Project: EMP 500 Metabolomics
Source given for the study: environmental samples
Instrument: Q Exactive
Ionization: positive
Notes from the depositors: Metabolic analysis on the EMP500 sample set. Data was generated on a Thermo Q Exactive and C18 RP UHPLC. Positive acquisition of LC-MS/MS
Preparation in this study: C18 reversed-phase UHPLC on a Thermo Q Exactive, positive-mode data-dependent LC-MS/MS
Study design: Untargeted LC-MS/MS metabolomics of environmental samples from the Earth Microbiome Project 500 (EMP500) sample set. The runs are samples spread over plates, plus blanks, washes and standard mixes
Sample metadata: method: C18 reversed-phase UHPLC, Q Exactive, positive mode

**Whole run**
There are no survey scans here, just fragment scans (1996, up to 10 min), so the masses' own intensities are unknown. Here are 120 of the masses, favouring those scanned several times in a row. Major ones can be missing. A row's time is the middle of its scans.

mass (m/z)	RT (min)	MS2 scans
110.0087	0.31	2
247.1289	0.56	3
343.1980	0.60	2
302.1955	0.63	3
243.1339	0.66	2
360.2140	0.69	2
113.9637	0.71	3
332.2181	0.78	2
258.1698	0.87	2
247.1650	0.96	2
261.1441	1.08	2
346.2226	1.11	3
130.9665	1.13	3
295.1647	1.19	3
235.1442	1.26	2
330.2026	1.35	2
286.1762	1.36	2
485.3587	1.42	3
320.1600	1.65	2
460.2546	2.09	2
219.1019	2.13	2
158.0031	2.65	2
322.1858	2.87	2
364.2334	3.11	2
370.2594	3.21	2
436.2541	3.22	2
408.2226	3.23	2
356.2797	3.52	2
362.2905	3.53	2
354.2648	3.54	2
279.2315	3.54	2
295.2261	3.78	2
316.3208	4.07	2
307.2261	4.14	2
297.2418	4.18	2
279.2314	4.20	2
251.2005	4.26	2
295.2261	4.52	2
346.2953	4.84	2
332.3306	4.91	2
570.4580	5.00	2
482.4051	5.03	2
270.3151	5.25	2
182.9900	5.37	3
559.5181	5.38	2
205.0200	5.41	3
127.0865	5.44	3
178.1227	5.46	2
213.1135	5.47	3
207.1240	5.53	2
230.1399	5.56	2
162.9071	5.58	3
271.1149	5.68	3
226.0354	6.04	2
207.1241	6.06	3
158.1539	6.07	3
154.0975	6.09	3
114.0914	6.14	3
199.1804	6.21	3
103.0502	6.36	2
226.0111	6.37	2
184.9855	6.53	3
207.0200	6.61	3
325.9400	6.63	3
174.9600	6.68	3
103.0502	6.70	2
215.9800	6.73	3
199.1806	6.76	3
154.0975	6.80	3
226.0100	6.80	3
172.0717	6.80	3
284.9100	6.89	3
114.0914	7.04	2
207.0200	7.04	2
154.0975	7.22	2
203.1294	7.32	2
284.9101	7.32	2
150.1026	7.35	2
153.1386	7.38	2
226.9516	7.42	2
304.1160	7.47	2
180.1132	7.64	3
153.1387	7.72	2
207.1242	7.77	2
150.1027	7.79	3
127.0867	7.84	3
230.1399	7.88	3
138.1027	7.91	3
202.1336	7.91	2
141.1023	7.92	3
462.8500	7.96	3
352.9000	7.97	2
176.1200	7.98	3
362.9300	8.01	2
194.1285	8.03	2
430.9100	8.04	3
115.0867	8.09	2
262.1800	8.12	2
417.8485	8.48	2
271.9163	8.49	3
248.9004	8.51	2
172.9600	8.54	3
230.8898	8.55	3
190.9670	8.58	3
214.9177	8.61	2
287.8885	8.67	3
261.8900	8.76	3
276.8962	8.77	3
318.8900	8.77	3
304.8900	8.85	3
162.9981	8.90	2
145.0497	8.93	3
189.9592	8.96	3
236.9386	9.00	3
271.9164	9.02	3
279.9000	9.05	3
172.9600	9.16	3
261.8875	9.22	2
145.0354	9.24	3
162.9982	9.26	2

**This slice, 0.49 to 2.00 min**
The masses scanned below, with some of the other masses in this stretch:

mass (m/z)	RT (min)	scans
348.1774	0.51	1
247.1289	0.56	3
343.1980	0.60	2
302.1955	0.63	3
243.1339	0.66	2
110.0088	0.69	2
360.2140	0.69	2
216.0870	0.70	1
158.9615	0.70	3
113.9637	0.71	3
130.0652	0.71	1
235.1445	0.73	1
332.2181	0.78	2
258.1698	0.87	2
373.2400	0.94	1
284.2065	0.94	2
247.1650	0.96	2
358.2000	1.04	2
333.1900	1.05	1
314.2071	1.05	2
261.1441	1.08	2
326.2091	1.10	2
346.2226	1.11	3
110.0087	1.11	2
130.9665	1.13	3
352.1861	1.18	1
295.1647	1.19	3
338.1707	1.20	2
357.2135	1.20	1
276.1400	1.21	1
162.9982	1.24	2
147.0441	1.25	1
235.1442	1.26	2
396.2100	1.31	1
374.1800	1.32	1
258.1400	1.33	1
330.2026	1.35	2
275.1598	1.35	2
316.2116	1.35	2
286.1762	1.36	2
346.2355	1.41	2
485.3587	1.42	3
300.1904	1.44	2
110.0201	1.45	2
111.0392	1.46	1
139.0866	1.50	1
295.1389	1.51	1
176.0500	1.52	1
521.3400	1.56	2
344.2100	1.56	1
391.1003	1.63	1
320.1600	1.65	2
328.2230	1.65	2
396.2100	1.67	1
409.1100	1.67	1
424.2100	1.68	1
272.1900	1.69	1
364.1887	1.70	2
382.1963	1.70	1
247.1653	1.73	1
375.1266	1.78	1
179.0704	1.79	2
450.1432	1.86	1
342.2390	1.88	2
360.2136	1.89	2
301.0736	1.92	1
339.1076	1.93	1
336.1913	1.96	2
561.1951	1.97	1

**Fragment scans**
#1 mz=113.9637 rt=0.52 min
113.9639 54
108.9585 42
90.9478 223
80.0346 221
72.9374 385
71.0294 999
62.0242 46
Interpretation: Reads as iron adduct ion (FeC2H4NO+). This scan alone may not settle the call. (p = 0.95)

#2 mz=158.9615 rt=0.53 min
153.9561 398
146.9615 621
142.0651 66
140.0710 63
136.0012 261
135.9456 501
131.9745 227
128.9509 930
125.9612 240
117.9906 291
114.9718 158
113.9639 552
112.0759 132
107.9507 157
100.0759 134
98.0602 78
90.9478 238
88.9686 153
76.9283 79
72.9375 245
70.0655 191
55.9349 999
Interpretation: Reads as salt cluster ion. (p = 0.80)

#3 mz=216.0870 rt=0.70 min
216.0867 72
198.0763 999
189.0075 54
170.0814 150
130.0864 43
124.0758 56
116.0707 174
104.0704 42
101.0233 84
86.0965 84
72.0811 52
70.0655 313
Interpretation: Neutral losses: H2O to 198.0763, CH2O2 to 170.0814. [M+H]+ of C9H13NO5, probably Succinyl-L-proline, O=C(O)CCC(=O)N1CCCC1C(=O)O. (p = 0.76).
Possible structures for C9H13NO5 [M+H]+ (probability): Succinyl-L-proline, O=C(O)CCC(=O)N1CCCC1C(=O)O 76%; other 24%

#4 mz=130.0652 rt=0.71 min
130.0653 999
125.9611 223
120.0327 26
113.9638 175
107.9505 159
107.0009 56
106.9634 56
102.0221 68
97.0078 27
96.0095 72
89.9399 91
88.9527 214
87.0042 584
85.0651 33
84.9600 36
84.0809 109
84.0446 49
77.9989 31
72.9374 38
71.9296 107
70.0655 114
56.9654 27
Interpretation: Best ion formula, uncertain: C9H8N+. Possibly formed in the source. Much of the strong signal is not assigned to this ion.

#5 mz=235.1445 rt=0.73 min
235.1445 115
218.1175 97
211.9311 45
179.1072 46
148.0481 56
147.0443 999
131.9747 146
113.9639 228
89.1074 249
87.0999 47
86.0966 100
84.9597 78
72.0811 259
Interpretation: Tentatively Coumaroyl putrescin, NCCCCNC(=O)C=Cc1ccc(O)cc1 or a related isomer (C13H18N2O2, [M+H]+). (p = 0.65). Likely class: Cinnamic acids and derivatives.
Possible structures for C13H18N2O2 [M+H]+ (probability): Coumaroyl putrescin, NCCCCNC(=O)C=Cc1ccc(O)cc1 17%; other 83%

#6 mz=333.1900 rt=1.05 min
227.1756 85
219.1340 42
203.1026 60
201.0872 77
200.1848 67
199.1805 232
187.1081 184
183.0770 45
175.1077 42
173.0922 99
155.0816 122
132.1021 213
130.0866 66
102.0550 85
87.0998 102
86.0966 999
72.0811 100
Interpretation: Fragments with one fitting formula: 173.0922 C7H13N2O3+, 130.0866 C6H12NO2+, 102.0550 C4H8NO2+, 86.0966 C5H12N+, 72.0811 C4H10N+. Commonly read as 86.0966 (leucine or isoleucine immonium), though other structures fit. No confident formula. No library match.

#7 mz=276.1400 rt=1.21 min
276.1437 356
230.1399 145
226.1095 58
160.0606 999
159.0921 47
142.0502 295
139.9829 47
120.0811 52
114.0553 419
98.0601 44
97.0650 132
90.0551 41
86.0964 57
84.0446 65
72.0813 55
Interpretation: Fragments with one fitting formula: 86.0964 C5H12N+, 84.0446 C4H6NO+, 72.0813 C4H10N+. No confident formula. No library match.

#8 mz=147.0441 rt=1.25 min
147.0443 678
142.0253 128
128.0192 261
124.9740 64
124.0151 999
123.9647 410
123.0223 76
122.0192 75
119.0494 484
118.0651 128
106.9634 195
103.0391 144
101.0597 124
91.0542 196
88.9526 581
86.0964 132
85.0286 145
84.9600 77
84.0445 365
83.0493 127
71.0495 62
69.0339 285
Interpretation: Neutral losses: CO to 119.0494. Fragments with one fitting formula: 91.0542 C7H7+, 84.0445 C4H6NO+, 71.0495 C4H7O+, 69.0339 C4H5O+. Commonly read as 91.0542 (benzyl or tropylium), 84.0445 (glutamate or glutamine fragment), though other structures fit. No confident formula. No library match.

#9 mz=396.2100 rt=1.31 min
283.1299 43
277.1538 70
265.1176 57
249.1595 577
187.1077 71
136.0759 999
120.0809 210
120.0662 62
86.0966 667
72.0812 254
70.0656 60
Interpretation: Tentatively Leu-Tyr-Thr, CC(C)CC(N)C(=O)NC(Cc1ccc(O)cc1)C(=O)NC(C(=O)O)C(C)O or a related isomer (C19H29N3O6, [M+H]+). (p = 0.52)

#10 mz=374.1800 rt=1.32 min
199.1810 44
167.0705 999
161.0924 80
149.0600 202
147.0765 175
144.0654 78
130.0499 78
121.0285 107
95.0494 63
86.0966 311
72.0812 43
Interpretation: Best ion formula, uncertain: C17H28NO8+. (p = 0.61)

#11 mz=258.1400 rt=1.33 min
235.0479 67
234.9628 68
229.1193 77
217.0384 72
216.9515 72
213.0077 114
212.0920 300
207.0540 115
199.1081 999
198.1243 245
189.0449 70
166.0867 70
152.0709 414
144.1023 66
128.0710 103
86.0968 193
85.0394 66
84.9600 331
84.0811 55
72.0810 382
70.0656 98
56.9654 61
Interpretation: Fragments with one fitting formula: 85.0394 C3H5N2O+. No confident formula. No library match.

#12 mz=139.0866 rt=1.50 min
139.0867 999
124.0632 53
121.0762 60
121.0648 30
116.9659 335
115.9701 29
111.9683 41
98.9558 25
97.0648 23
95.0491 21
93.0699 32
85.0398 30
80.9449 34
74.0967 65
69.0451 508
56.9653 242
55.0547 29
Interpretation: Neutral losses: H2O to 121.0762. Ion C7H11N2O+, likely [M+H]+ of C7H10N2O; structure open.

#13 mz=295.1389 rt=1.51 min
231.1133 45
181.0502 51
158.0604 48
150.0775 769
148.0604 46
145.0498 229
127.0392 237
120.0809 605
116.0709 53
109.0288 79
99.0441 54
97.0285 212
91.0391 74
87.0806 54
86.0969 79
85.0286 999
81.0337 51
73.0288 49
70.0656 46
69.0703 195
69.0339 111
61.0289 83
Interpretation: Fragments with one fitting formula: 120.0809 C8H10N+, 85.0286 C4H5O2+, 69.0703 C5H9+, 69.0339 C4H5O+, 61.0289 C2H5O2+. Commonly read as 120.0809 (phenylalanine immonium), though other structures fit. No confident formula. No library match.

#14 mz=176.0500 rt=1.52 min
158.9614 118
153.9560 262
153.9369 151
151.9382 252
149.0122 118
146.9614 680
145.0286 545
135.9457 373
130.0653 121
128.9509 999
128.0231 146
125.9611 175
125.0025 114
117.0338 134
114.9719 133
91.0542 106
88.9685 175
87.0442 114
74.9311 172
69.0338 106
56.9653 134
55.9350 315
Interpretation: Reads as iron adduct ion (FeC6H16O2+). Possibly formed in the source. (p = 0.97)

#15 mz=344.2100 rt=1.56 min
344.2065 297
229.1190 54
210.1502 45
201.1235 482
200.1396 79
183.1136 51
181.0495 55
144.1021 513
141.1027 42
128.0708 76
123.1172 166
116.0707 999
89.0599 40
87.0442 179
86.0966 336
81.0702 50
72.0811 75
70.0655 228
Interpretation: Fragments with one fitting formula: 123.1172 C9H15+, 116.0707 C5H10NO2+, 87.0442 C4H7O2+, 86.0966 C5H12N+, 70.0655 C4H8N+. Commonly read as 86.0966 (leucine or isoleucine immonium), 70.0655 (proline immonium), though other structures fit. No confident formula. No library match.

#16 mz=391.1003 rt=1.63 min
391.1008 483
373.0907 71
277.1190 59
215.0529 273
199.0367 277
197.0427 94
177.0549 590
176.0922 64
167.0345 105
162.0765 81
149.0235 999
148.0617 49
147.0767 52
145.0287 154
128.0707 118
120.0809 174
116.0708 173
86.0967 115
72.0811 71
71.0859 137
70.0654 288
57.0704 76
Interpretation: Fragments with one fitting formula: 120.0809 C8H10N+, 116.0708 C5H10NO2+, 86.0967 C5H12N+, 71.0859 C5H11+, 70.0654 C4H8N+. Commonly read as 120.0809 (phenylalanine immonium), 70.0654 (proline immonium), though other structures fit. Candidate ion formulas, none certain: C13H20N4O8P+, score 0.22. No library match.

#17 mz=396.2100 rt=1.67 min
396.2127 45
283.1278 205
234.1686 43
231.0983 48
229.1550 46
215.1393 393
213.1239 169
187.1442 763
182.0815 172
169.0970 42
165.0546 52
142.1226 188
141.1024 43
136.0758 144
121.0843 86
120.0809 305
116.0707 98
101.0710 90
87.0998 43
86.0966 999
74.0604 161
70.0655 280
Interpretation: Ion C19H30N3O6+, likely [M+H]+ of C19H29N3O6; structure open. (p = 0.95).
Possible structures for C19H29N3O6 [M+H]+ (probability): Thr-Leu-Tyr, CC(C)CC(NC(=O)C(N)C(C)O)C(=O)NC(Cc1ccc(O)cc1)C(=O)O 27%; Thr-Ile-Tyr, CCC(C)C(NC(=O)C(N)C(C)O)C(=O)NC(Cc1ccc(O)cc1)C(=O)O 11%; other 62%

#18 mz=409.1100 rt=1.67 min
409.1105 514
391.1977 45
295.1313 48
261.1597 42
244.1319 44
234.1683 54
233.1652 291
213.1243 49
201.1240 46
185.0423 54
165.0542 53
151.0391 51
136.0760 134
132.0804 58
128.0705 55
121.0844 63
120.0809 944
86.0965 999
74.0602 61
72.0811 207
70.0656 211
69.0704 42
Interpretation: Fragments with one fitting formula: 120.0809 C8H10N+, 86.0965 C5H12N+, 74.0602 C3H8NO+, 72.0811 C4H10N+, 70.0656 C4H8N+. Commonly read as 120.0809 (phenylalanine immonium), 86.0965 (leucine or isoleucine immonium), 70.0656 (proline immonium), though other structures fit. No confident formula. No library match.

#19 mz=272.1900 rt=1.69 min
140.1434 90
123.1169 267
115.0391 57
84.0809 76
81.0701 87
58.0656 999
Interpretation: Fragments with one fitting formula: 140.1434 C9H18N+, 123.1169 C9H15+, 84.0809 C5H10N+, 81.0701 C6H9+, 58.0656 C3H8N+. No confident formula. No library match.

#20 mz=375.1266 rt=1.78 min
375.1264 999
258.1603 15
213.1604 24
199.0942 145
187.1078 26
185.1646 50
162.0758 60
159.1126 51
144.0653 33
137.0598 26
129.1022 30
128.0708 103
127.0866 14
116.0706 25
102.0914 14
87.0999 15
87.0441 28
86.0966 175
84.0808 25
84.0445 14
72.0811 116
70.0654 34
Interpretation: Neutral losses: C6H8O6 to 199.0942. Fragments with one fitting formula: 144.0653 C6H10NO3+, 87.0441 C4H7O2+, 86.0966 C5H12N+, 72.0811 C4H10N+, 70.0654 C4H8N+. Commonly read as 86.0966 (leucine or isoleucine immonium), 70.0654 (proline immonium), though other structures fit. No confident formula. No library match.

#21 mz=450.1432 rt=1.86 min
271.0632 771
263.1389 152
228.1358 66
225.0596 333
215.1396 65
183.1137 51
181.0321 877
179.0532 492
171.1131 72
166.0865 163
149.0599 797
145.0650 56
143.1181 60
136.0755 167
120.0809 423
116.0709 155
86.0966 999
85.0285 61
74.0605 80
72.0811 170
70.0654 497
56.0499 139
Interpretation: Fragments with one fitting formula: 120.0809 C8H10N+, 116.0709 C5H10NO2+, 86.0966 C5H12N+, 72.0811 C4H10N+, 70.0654 C4H8N+. Commonly read as 120.0809 (phenylalanine immonium), 86.0966 (leucine or isoleucine immonium), 70.0654 (proline immonium), though other structures fit. No confident formula. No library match.

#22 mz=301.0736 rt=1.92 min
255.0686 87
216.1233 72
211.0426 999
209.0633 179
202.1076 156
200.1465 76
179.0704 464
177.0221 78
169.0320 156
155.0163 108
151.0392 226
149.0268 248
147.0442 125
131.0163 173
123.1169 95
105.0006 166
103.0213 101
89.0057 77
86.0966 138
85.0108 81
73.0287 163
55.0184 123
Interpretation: Neutral losses: C5H8O4 to 169.0320, C6H10O4 to 155.0163. Fragments with one fitting formula: 123.1169 C9H15+, 86.0966 C5H12N+, 73.0287 C3H5O2+, 55.0184 C3H3O+. No confident formula. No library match.

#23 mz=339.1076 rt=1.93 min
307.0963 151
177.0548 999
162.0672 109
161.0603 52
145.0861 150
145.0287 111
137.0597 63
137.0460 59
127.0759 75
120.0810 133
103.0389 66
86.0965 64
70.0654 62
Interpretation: Neutral losses: C6H10O5 to 177.0548. Fragments with one fitting formula: 127.0759 C7H11O2+, 120.0810 C8H10N+, 103.0389 C4H7O3+, 86.0965 C5H12N+, 70.0654 C4H8N+. No confident formula. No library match.

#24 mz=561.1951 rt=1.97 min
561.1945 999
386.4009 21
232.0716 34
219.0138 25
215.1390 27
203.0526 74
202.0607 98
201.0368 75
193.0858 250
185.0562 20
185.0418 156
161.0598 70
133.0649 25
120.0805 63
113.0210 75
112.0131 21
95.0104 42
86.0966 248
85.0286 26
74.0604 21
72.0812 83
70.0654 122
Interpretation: Fragments with one fitting formula: 120.0805 C8H10N+, 86.0966 C5H12N+, 85.0286 C4H5O2+, 72.0812 C4H10N+, 70.0654 C4H8N+. Commonly read as 120.0805 (phenylalanine immonium), 86.0966 (leucine or isoleucine immonium), 70.0654 (proline immonium), though other structures fit. No confident formula. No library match.

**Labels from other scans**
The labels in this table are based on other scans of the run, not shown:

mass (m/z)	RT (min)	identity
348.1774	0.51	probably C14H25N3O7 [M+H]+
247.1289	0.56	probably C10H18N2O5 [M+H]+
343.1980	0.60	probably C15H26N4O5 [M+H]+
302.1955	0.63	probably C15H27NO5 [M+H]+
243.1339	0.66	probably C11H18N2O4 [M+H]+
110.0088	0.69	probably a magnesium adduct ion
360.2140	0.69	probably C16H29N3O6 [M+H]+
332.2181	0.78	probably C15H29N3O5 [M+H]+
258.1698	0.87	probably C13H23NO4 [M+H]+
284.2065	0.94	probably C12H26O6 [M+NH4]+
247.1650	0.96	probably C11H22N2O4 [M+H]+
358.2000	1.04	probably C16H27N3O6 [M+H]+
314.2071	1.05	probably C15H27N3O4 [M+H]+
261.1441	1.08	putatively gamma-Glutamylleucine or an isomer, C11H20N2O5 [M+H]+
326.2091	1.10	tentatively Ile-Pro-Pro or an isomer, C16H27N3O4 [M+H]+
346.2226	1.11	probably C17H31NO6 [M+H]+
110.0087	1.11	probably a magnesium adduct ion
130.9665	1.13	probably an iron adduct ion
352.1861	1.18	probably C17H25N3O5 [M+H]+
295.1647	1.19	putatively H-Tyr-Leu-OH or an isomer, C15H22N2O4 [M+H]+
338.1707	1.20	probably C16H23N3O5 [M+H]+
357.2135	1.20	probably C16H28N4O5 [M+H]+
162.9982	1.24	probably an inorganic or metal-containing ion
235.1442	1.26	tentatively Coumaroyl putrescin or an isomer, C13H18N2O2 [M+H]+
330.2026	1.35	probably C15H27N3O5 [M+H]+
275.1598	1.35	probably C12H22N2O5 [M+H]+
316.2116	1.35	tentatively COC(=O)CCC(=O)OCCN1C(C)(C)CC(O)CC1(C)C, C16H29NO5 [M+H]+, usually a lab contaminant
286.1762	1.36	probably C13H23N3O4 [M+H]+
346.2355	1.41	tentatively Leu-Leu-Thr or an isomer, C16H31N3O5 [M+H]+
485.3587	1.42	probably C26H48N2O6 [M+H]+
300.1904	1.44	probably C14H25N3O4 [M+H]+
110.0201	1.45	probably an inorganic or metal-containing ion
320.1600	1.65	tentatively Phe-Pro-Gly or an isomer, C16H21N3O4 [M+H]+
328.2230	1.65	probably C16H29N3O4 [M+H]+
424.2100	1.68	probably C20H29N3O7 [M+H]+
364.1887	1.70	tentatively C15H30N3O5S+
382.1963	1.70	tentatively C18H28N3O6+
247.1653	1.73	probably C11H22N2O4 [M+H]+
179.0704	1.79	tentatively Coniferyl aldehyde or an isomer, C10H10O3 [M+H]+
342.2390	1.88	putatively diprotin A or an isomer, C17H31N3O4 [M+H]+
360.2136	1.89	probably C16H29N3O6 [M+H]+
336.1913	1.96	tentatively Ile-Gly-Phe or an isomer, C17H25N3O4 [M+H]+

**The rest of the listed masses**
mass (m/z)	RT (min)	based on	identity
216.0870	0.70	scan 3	likely Succinyl-L-proline, C9H13NO5 [M+H]+
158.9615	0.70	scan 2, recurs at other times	probably a salt cluster ion (perhaps background, or a peak's tail)
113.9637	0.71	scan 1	probably an iron adduct ion
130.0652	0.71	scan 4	tentatively C9H8N+ (the spectrum may be mixed)
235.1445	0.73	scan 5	tentatively Coumaroyl putrescin or an isomer, C13H18N2O2 [M+H]+
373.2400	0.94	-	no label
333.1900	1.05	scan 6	no label
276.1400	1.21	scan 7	no label
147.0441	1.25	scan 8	no label
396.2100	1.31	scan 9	tentatively Leu-Tyr-Thr or an isomer, C19H29N3O6 [M+H]+
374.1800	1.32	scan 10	tentatively C17H28NO8+
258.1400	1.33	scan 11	no label
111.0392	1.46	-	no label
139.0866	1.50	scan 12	probably C7H10N2O [M+H]+
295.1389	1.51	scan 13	no label
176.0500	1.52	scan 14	probably an iron adduct ion
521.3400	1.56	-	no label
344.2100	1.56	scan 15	no label
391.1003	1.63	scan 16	no label
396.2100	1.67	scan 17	probably C19H29N3O6 [M+H]+
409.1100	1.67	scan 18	no label
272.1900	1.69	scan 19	no label
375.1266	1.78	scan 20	no label
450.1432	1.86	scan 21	no label
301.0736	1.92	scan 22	no label
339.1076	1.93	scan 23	no label
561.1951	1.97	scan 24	no label